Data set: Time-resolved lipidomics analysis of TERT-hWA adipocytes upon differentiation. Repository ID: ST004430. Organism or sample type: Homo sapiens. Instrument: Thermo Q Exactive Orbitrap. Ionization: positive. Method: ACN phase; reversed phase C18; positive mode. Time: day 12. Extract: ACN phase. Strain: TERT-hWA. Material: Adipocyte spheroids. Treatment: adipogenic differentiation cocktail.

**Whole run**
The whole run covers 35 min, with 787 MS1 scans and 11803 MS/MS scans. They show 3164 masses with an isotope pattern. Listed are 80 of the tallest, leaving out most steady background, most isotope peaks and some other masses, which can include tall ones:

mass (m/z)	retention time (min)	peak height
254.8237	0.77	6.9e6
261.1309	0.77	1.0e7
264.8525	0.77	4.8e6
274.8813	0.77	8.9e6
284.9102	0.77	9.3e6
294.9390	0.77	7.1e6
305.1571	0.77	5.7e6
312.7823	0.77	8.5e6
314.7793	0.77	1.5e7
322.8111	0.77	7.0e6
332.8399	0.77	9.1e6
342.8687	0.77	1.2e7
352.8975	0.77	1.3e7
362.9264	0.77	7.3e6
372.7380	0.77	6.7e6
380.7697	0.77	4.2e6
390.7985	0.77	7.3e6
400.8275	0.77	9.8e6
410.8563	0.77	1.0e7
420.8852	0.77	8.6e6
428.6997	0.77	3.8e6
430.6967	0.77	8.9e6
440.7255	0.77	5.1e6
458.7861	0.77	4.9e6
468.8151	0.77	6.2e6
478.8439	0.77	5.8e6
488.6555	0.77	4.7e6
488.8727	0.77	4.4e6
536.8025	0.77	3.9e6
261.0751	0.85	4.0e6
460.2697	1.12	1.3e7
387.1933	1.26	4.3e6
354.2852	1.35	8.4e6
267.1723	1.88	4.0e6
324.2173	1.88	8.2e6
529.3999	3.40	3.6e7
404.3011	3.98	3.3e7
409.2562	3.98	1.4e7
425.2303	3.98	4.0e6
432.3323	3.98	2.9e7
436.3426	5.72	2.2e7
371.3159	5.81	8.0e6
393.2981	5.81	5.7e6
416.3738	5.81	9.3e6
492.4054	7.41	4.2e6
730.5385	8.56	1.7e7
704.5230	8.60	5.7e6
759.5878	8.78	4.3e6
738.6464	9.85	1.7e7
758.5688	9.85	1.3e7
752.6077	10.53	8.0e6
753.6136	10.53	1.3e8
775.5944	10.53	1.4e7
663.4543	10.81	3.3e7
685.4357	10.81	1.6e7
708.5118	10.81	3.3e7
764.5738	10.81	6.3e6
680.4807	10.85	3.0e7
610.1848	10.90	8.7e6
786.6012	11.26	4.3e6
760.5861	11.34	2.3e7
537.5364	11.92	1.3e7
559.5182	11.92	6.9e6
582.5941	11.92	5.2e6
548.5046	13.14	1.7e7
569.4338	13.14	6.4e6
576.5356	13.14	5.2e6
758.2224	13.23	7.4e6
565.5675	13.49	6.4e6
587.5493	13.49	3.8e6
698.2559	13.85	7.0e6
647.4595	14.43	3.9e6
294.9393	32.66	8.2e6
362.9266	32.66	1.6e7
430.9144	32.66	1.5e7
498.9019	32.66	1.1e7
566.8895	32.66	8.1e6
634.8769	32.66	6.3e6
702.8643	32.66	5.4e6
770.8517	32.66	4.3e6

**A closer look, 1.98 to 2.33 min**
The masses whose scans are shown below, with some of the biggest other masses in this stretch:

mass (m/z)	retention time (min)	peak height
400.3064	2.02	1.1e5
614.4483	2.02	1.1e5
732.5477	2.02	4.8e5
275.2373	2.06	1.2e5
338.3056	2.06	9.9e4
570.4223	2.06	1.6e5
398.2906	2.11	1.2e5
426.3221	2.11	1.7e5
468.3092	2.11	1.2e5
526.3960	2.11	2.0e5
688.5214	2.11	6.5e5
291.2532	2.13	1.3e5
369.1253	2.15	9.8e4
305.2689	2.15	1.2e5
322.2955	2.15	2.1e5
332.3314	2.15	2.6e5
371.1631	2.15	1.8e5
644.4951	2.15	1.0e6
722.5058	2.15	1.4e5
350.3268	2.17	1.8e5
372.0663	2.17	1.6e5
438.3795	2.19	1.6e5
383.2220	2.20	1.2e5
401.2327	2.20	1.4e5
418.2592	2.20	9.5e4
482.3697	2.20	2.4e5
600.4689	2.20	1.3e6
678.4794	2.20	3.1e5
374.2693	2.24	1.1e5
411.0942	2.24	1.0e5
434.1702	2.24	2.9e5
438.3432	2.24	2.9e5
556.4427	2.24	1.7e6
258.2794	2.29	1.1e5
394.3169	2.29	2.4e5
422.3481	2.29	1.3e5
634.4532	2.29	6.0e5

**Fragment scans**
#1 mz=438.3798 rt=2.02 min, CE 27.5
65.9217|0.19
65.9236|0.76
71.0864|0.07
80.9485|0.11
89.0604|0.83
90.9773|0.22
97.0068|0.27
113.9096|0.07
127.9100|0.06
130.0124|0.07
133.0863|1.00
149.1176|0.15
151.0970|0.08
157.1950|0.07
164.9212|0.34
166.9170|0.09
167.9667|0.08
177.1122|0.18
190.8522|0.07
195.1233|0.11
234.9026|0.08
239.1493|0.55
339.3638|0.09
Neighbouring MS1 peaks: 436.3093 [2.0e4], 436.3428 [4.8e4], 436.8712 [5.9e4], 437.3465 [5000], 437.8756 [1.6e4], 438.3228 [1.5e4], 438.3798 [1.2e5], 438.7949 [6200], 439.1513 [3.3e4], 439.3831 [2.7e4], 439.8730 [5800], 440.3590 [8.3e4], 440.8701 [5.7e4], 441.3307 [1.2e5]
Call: C23H52NO6+; most likely C23H48O6 as [M+NH4]+. No structure assigned. Class: Organooxygen compounds.
Ranked candidates for C23H48O6 [M+NH4]+: 2-[2-[2-[2-(2-tridecoxyethoxy)ethoxy]ethoxy]ethoxy]ethanol, CCCCCCCCCCCCCOCCOCCOCCOCCOCCO, p=14%; CCCCCCCCCCCC(C)OCCOCCOCCOCCOCCO (in silico), p=8%; not listed, p=78%
Peak assignments: 239.1493 = C10H23O6+ loss of C13H29N; 195.1233 = C8H19O5+; 157.1950 = C11H25+; 151.0970 = C6H15O4+; 149.1176 = C7H17O3+; 71.0864 = C5H11+

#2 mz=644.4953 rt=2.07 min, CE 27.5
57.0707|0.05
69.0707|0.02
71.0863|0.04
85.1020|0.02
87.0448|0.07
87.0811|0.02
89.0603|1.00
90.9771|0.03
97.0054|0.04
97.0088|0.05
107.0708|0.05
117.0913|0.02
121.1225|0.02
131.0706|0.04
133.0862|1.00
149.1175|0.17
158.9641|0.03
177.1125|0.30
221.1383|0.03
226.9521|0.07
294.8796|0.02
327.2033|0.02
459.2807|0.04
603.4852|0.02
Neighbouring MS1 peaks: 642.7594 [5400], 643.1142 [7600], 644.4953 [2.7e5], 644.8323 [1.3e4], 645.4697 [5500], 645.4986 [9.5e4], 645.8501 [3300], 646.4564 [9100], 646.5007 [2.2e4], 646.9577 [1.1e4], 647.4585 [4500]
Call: C32H70NO11+; most likely C32H66O11 as [M+NH4]+. No structure assigned. Class: Organooxygen compounds.
Ranked candidates for C32H66O11 [M+NH4]+: CCCCCCCCCCCCOCCOCCOCCOCCOCCOCCOCCOCCOCCOCCO, p=37%; CC(C)CC(C)CC(CC(C)C)OCCOCCOCCOCCOCCOCCOCCOCCOCCOCCO, p=6%; CCCCCCCCCCC(C)OCCOCCOCCOCCOCCOCCOCCOCCOCCOCCO (in silico), p=4%; not listed, p=53%
Peak assignments: 459.2807 = C20H43O11+ loss of C12H27N; 177.1125 = C8H17O4+; 149.1175 = C7H17O3+; 133.0862 = C6H13O3+; 107.0708 = C4H11O3+; 89.0603 = C4H9O2+; 87.0448 = C4H7O2+; 57.0707 = C4H9+

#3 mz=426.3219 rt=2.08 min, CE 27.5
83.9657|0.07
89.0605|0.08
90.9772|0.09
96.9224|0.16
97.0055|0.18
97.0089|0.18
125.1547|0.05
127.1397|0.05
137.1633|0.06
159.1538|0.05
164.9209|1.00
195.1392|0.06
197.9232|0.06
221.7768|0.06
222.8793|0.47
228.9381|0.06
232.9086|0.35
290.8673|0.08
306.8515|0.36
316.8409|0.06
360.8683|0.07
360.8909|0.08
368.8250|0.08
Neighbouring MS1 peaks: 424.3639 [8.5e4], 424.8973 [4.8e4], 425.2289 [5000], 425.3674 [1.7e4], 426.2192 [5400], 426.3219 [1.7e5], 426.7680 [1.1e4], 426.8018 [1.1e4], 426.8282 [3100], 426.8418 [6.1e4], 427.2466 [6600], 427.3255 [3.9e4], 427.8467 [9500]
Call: Tentative composition C24H44NO5+. Another ion of the same compound would help confirm this. Some main peaks are unassigned, so the spectrum may be mixed.

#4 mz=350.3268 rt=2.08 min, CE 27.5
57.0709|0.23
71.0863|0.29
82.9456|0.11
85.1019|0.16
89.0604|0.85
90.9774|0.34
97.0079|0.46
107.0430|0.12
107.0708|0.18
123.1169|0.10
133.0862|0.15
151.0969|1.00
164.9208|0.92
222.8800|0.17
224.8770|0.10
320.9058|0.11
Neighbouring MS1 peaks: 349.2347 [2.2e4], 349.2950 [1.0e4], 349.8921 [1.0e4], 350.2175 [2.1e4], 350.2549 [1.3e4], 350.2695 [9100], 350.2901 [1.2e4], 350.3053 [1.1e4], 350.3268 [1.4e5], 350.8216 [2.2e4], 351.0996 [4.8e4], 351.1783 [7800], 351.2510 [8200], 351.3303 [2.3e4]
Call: C19H44NO4+; most likely C19H40O4 as [M+NH4]+. No structure assigned. Class: Organooxygen compounds.
Ranked candidates for C19H40O4 [M+NH4]+: 2-[2-(2-tridecoxyethoxy)ethoxy]ethanol, CCCCCCCCCCCCCOCCOCCOCCO, p=49%; 2-[2-(2-tridecan-2-yloxyethoxy)ethoxy]ethanol, CCCCCCCCCCCC(C)OCCOCCOCCO, p=5%; not listed, p=46%
Peak assignments: 151.0969 = C6H15O4+ loss of C13H29N; 123.1169 = C9H15+; 107.0708 = C4H11O3+; 85.1019 = C6H13+; 71.0863 = C5H11+; 57.0709 = C4H9+

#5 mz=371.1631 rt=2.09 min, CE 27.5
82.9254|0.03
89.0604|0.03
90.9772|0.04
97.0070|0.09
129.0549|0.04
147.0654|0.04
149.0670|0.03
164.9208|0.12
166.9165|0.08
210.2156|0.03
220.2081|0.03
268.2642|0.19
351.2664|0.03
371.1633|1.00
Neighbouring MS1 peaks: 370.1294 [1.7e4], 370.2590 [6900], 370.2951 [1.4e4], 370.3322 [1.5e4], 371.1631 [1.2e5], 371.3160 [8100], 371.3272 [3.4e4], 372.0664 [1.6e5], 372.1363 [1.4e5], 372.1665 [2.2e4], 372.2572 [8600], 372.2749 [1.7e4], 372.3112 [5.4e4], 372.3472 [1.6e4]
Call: By mass alone: 147.0654 C6H11O4+, 129.0549 C6H9O3+.

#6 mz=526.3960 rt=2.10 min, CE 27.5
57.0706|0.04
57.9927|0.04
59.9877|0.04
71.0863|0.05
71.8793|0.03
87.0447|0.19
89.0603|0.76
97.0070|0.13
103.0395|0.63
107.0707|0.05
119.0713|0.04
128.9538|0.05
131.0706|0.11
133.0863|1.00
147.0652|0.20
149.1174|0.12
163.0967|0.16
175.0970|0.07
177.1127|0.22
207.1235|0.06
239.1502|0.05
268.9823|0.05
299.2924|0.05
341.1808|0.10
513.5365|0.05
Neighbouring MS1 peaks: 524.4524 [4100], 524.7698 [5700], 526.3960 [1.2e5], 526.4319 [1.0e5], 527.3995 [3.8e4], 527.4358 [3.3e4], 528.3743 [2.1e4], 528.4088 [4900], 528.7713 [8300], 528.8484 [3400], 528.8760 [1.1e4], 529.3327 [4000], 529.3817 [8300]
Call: C26H56NO9+; most likely C26H52O9 as [M+NH4]+. No structure assigned. Class: Carboxylic acids and derivatives.
Ranked candidates for C26H52O9 [M+NH4]+: CCCCCCCCCCCCOCCOCCOCCOCCOCCOCCOCC(=O)O, p=17%; CCCCCCCCOCCOCCOCCOCCOCCOCCOCC(=O)OC(C)(C)C, p=6%; CCCCCCCCCCCCOC(=O)COCCOCCOCCOCCOCCOCCO (in silico), p=4%; not listed, p=73%
Peak assignments: 341.1808 = C14H29O9+ loss of C12H27N; 239.1502 = C10H23O6+; 207.1235 = C9H19O5+; 177.1127 = C8H17O4+; 175.0970 = C8H15O4+; 163.0967 = C7H15O4+; 149.1174 = C7H17O3+; 147.0652 = C6H11O4+; 133.0863 = C6H13O3+; 131.0706 = C6H11O3+; 107.0707 = C4H11O3+; 103.0395 = C4H7O3+; 89.0603 = C4H9O2+; 87.0447 = C4H7O2+; 71.0863 = C5H11+; 57.0706 = C4H9+

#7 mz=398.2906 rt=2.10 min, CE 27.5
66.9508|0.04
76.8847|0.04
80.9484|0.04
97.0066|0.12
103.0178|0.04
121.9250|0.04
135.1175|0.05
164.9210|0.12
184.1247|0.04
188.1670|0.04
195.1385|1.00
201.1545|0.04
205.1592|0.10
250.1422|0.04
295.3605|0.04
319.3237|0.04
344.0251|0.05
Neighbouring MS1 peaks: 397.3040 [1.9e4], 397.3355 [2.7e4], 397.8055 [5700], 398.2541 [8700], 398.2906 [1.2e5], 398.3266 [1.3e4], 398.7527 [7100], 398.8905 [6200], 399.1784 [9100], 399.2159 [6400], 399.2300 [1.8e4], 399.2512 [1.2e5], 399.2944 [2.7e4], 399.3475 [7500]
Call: Ion formula C22H40NO5+; adduct and structure open. A better scan would help confirm this.
Peak assignments: 205.1592 = C14H21O+ loss of C8H19NO4; 195.1385 = C12H19O2+; 135.1175 = C10H15+

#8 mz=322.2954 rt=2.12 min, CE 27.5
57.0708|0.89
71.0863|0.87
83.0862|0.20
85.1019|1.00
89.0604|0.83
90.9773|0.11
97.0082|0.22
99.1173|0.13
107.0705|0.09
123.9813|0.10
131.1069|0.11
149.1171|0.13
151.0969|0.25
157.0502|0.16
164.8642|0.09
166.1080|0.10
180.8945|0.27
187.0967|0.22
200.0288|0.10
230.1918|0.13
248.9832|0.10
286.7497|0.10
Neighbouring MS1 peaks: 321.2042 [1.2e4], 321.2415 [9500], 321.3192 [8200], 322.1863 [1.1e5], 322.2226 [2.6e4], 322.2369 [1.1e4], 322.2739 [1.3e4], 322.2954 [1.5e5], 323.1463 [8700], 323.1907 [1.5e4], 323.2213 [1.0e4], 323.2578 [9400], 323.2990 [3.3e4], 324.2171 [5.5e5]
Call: C17H40NO4+; most likely C17H36O4 as [M+NH4]+. No structure assigned. Class: Organooxygen compounds. The spectrum may be mixed.
Ranked candidates for C17H36O4 [M+NH4]+: 2-[2-(2-undecoxyethoxy)ethoxy]ethanol, CCCCCCCCCCCOCCOCCOCCO, p=24%; 2-[2-[2-(4-methyldecoxy)ethoxy]ethoxy]ethanol, CCCCCCC(C)CCCOCCOCCOCCO, p=9%; 2-[2-[2-(8-methyldecoxy)ethoxy]ethoxy]ethanol, CCC(C)CCCCCCCOCCOCCOCCO, p=5%; 2-[2-[2-(3-methyldecoxy)ethoxy]ethoxy]ethanol, CCCCCCCC(C)CCOCCOCCOCCO, p=4%; not listed, p=58%
Peak assignments: 166.1080 = C6H16NO4+ loss of C11H24; 151.0969 = C6H15O4+ loss of C11H25N; 149.1171 = C7H17O3+ loss of C10H23NO; 131.1069 = C7H15O2+; 107.0705 = C4H11O3+; 99.1173 = C7H15+; 85.1019 = C6H13+; 83.0862 = C6H11+; 71.0863 = C5H11+; 57.0708 = C4H9+

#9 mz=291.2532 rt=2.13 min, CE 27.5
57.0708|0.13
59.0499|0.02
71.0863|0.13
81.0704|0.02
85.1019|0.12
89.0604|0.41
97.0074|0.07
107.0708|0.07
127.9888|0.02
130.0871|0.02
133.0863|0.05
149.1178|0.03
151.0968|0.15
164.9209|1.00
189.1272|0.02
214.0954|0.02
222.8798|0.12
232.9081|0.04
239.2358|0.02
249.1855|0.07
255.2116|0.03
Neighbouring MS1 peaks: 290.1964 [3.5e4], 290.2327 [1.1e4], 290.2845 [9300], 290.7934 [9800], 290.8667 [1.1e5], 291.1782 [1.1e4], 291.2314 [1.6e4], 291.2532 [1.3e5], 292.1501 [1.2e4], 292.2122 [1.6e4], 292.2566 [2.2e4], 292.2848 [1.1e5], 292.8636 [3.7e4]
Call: Ion formula C16H35O4+; adduct and structure open. Some main peaks are unassigned, so the spectrum may be mixed. The spectrum may be mixed.

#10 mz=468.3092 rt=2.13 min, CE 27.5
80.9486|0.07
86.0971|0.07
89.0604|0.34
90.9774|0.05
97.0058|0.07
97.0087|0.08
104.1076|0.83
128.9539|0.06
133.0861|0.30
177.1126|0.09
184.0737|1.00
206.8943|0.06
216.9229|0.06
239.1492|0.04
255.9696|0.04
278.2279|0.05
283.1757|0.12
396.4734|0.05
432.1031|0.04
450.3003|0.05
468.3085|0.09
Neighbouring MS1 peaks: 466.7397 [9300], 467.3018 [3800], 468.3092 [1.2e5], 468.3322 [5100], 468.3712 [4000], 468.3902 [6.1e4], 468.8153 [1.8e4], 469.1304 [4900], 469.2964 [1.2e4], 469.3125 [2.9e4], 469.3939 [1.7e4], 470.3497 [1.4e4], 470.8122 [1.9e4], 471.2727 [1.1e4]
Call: Fragments are those of a lysophosphatidylcholine. Mass fits LPC 14:0, C22H46NO7P, as [M+H]+.
Peak assignments: 468.3085 = C22H47NO7P+ precursor; 450.3003 = C22H45NO6P+ loss of H2O; 184.0737 = C5H15NO4P+; 177.1126 = C8H17O4+; 133.0861 = C6H13O3+; 104.1076 = C5H14NO+; 97.0058 = CH6O3P+; 89.0604 = C4H9O2+; 86.0971 = C5H12N+

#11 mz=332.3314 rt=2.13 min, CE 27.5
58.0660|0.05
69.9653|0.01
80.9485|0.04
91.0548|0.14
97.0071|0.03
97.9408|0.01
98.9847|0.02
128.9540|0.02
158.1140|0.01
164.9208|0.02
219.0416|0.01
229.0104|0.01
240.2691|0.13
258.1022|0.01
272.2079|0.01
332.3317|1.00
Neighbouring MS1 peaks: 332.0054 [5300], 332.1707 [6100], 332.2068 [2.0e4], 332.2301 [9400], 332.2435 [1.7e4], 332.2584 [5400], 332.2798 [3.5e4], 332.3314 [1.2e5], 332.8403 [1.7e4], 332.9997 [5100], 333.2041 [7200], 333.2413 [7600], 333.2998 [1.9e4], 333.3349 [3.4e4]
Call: [M]+ of C23H42N; a weak lead is Benzyl-dimethyl-tetradecylammonium, CCCCCCCCCCCCCC[N+](C)(C)Cc1ccccc1 or something close to it. Class: Benzene and substituted derivatives. A better scan would help confirm this.
Ranked candidates for C23H42N [M]+: Benzyl-dimethyl-tetradecylammonium, CCCCCCCCCCCCCC[N+](C)(C)Cc1ccccc1, p=35%; not listed, p=65%
Peak assignments: 332.3317 = C23H42N+ precursor; 240.2691 = C16H34N+ loss of C7H8; 91.0548 = C7H7+; 58.0660 = C3H8N+

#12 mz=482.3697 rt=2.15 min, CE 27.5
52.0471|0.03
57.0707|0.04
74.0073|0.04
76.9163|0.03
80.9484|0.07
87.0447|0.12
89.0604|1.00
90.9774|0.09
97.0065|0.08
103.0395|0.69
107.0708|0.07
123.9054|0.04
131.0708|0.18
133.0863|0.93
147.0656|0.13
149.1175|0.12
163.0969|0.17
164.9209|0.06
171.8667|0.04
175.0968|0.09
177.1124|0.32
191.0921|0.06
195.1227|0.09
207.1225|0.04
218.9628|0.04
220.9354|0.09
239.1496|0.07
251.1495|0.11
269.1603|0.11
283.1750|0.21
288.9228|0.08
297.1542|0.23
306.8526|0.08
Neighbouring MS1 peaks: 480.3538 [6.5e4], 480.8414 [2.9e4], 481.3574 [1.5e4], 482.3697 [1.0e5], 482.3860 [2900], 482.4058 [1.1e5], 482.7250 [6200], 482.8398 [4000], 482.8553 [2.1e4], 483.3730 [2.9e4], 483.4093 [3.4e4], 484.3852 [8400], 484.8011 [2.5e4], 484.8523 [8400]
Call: C24H52NO8+; most likely C24H48O8 as [M+NH4]+. No structure assigned. Class: Carboxylic acids and derivatives.
Ranked candidates for C24H48O8 [M+NH4]+: 3,6,9,12,15,18-Hexaoxatriacontanoic acid, CCCCCCCCCCCCOCCOCCOCCOCCOCCOCC(=O)O, p=16%; CCCCCCCCCCCCOC(=O)COCCOCCOCCOCCOCCO (in silico), p=8%; not listed, p=76%
Peak assignments: 297.1542 = C12H25O8+ loss of C12H27N; 283.1750 = C12H27O7+ loss of C12H25NO; 269.1603 = C11H25O7+; 251.1495 = C11H23O6+; 239.1496 = C10H23O6+; 195.1227 = C8H19O5+; 191.0921 = C8H15O5+; 177.1124 = C8H17O4+; 175.0968 = C8H15O4+; 163.0969 = C7H15O4+; 149.1175 = C7H17O3+; 147.0656 = C6H11O4+; 133.0863 = C6H13O3+; 131.0708 = C6H11O3+; 107.0708 = C4H11O3+; 103.0395 = C4H7O3+; 89.0604 = C4H9O2+; 87.0447 = C4H7O2+; 57.0707 = C4H9+

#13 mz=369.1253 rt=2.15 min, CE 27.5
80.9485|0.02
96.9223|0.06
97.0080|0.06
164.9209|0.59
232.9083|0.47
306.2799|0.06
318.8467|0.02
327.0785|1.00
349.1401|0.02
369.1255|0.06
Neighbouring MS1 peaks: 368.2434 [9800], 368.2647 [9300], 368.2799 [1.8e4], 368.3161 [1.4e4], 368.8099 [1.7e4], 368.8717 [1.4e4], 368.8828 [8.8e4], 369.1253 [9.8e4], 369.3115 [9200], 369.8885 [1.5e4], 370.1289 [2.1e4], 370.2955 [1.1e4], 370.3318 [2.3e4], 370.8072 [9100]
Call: Tentative composition C21H22O4P+. This spectrum alone may not be enough to confirm it. Some main peaks are unassigned, so the spectrum may be mixed. The spectrum may be mixed.

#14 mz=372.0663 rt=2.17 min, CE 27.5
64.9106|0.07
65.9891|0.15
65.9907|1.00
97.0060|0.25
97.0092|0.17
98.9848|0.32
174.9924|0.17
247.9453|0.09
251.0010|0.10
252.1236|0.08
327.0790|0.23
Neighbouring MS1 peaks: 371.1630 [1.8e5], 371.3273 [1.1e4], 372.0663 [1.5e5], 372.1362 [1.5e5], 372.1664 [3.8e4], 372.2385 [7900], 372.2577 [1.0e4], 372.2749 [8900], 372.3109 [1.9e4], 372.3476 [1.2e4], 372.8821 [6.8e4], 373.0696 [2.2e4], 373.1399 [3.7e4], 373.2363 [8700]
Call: Reads as inorganic or metal-containing ion. A better scan would help confirm this. The spectrum may be mixed.

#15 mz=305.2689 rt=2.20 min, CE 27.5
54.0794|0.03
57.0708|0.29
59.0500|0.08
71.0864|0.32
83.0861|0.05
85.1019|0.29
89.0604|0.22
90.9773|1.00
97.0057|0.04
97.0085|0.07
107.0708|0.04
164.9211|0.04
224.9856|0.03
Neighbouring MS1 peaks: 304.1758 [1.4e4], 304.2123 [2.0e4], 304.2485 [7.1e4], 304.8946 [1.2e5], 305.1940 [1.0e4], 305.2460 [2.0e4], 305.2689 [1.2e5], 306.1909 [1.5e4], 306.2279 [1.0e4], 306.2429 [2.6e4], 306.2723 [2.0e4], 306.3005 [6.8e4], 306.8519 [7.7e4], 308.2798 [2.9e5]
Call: Elutes with scan 8, and the two masses fit one molecule, C17H36O4, as [M+NH4]+ there and [M+H]+ here. That would make the ion C17H37O4+.
Peak assignments: 85.1019 = C6H13+; 83.0861 = C6H11+; 71.0864 = C5H11+; 59.0500 = C3H7O+; 57.0708 = C4H9+

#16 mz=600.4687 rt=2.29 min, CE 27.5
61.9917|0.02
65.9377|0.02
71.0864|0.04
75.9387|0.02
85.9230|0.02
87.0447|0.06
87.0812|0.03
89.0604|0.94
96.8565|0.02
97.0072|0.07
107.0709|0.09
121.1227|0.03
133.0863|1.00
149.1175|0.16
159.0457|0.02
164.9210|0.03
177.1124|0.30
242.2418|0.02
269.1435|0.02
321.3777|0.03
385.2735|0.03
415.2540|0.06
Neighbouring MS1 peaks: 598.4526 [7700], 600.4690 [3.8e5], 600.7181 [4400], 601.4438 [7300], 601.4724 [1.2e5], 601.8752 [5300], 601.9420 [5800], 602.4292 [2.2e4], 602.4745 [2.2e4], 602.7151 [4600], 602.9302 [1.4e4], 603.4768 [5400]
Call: [M+NH4]+ of C30H62O10; probably Polidocanol, CCCCCCCCCCCCOCCOCCOCCOCCOCCOCCOCCOCCOCCO or a near isomer. Class: Organooxygen compounds.
Peak assignments: 415.2540 = C18H39O10+ loss of C12H27N; 177.1124 = C8H17O4+; 149.1175 = C7H17O3+; 133.0863 = C6H13O3+; 107.0709 = C4H11O3+; 89.0604 = C4H9O2+; 87.0447 = C4H7O2+

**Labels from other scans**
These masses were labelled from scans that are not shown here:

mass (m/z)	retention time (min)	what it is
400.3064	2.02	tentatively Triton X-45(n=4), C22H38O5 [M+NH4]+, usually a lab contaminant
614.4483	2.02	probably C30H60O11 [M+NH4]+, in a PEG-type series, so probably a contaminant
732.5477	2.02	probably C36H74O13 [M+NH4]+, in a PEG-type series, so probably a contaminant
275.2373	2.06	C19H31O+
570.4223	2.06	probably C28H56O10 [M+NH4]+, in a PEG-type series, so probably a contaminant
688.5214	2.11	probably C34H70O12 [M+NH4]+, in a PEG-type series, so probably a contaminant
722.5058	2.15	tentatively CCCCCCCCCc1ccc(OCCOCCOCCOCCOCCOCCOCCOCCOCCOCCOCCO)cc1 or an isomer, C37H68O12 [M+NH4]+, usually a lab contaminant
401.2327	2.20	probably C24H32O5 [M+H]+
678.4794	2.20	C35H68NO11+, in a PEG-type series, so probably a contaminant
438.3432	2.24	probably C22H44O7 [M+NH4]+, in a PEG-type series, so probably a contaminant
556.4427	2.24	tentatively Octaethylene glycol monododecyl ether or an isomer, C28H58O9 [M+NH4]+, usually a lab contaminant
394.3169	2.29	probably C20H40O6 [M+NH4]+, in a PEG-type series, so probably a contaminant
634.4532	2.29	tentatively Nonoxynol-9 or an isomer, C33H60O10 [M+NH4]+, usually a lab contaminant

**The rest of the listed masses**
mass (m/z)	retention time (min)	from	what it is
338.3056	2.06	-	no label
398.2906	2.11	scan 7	probably C22H40NO5+
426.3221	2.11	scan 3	tentatively C24H44NO5+ (the spectrum may be mixed)
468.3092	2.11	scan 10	LPC 14:0, C22H46NO7P [M+H]+
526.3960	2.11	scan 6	probably C26H52O9 [M+NH4]+, in a PEG-type series, so probably a contaminant
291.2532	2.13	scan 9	probably C16H35O4+ (the spectrum may be mixed)
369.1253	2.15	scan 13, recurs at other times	tentatively C21H22O4P+ (the spectrum may be mixed) (perhaps background, or a peak's tail)
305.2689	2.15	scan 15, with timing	probably [M+H]+ of the molecule that gives 322.2955 (C17H36O4)
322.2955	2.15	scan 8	probably C17H36O4 [M+NH4]+ (the spectrum may be mixed)
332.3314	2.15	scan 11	tentatively Benzyl-dimethyl-tetradecylammonium or an isomer, C23H42N [M]+, usually a lab contaminant
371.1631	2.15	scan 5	no label
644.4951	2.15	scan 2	probably C32H66O11 [M+NH4]+, in a PEG-type series, so probably a contaminant
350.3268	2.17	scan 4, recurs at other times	probably C19H40O4 [M+NH4]+ (perhaps background, or a peak's tail)
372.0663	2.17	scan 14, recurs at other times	probably an inorganic or metal-containing ion (perhaps background, or a peak's tail)
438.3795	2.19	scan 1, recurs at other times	probably C23H48O6 [M+NH4]+ (perhaps background, or a peak's tail)
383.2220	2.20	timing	probably [M+H-H2O]+ of the molecule that gives 401.2327 (C24H32O5)
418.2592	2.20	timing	probably [M+NH4]+ of the molecule that gives 401.2327 (C24H32O5)
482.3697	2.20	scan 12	probably C24H48O8 [M+NH4]+, in a PEG-type series, so probably a contaminant
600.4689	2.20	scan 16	likely Polidocanol or an isomer, C30H62O10 [M+NH4]+, usually a lab contaminant
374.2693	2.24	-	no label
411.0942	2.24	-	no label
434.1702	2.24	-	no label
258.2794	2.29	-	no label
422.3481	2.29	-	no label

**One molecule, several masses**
- At 2.15 min, 2 masses probably come from one molecule, C17H36O4: 322.2955 [M+NH4]+ and 305.2689 [M+H]+.
- At 2.20 min, 3 masses probably come from one molecule, C24H32O5: 401.2327 [M+H]+, 418.2592 [M+NH4]+ and 383.2220 [M+H-H2O]+.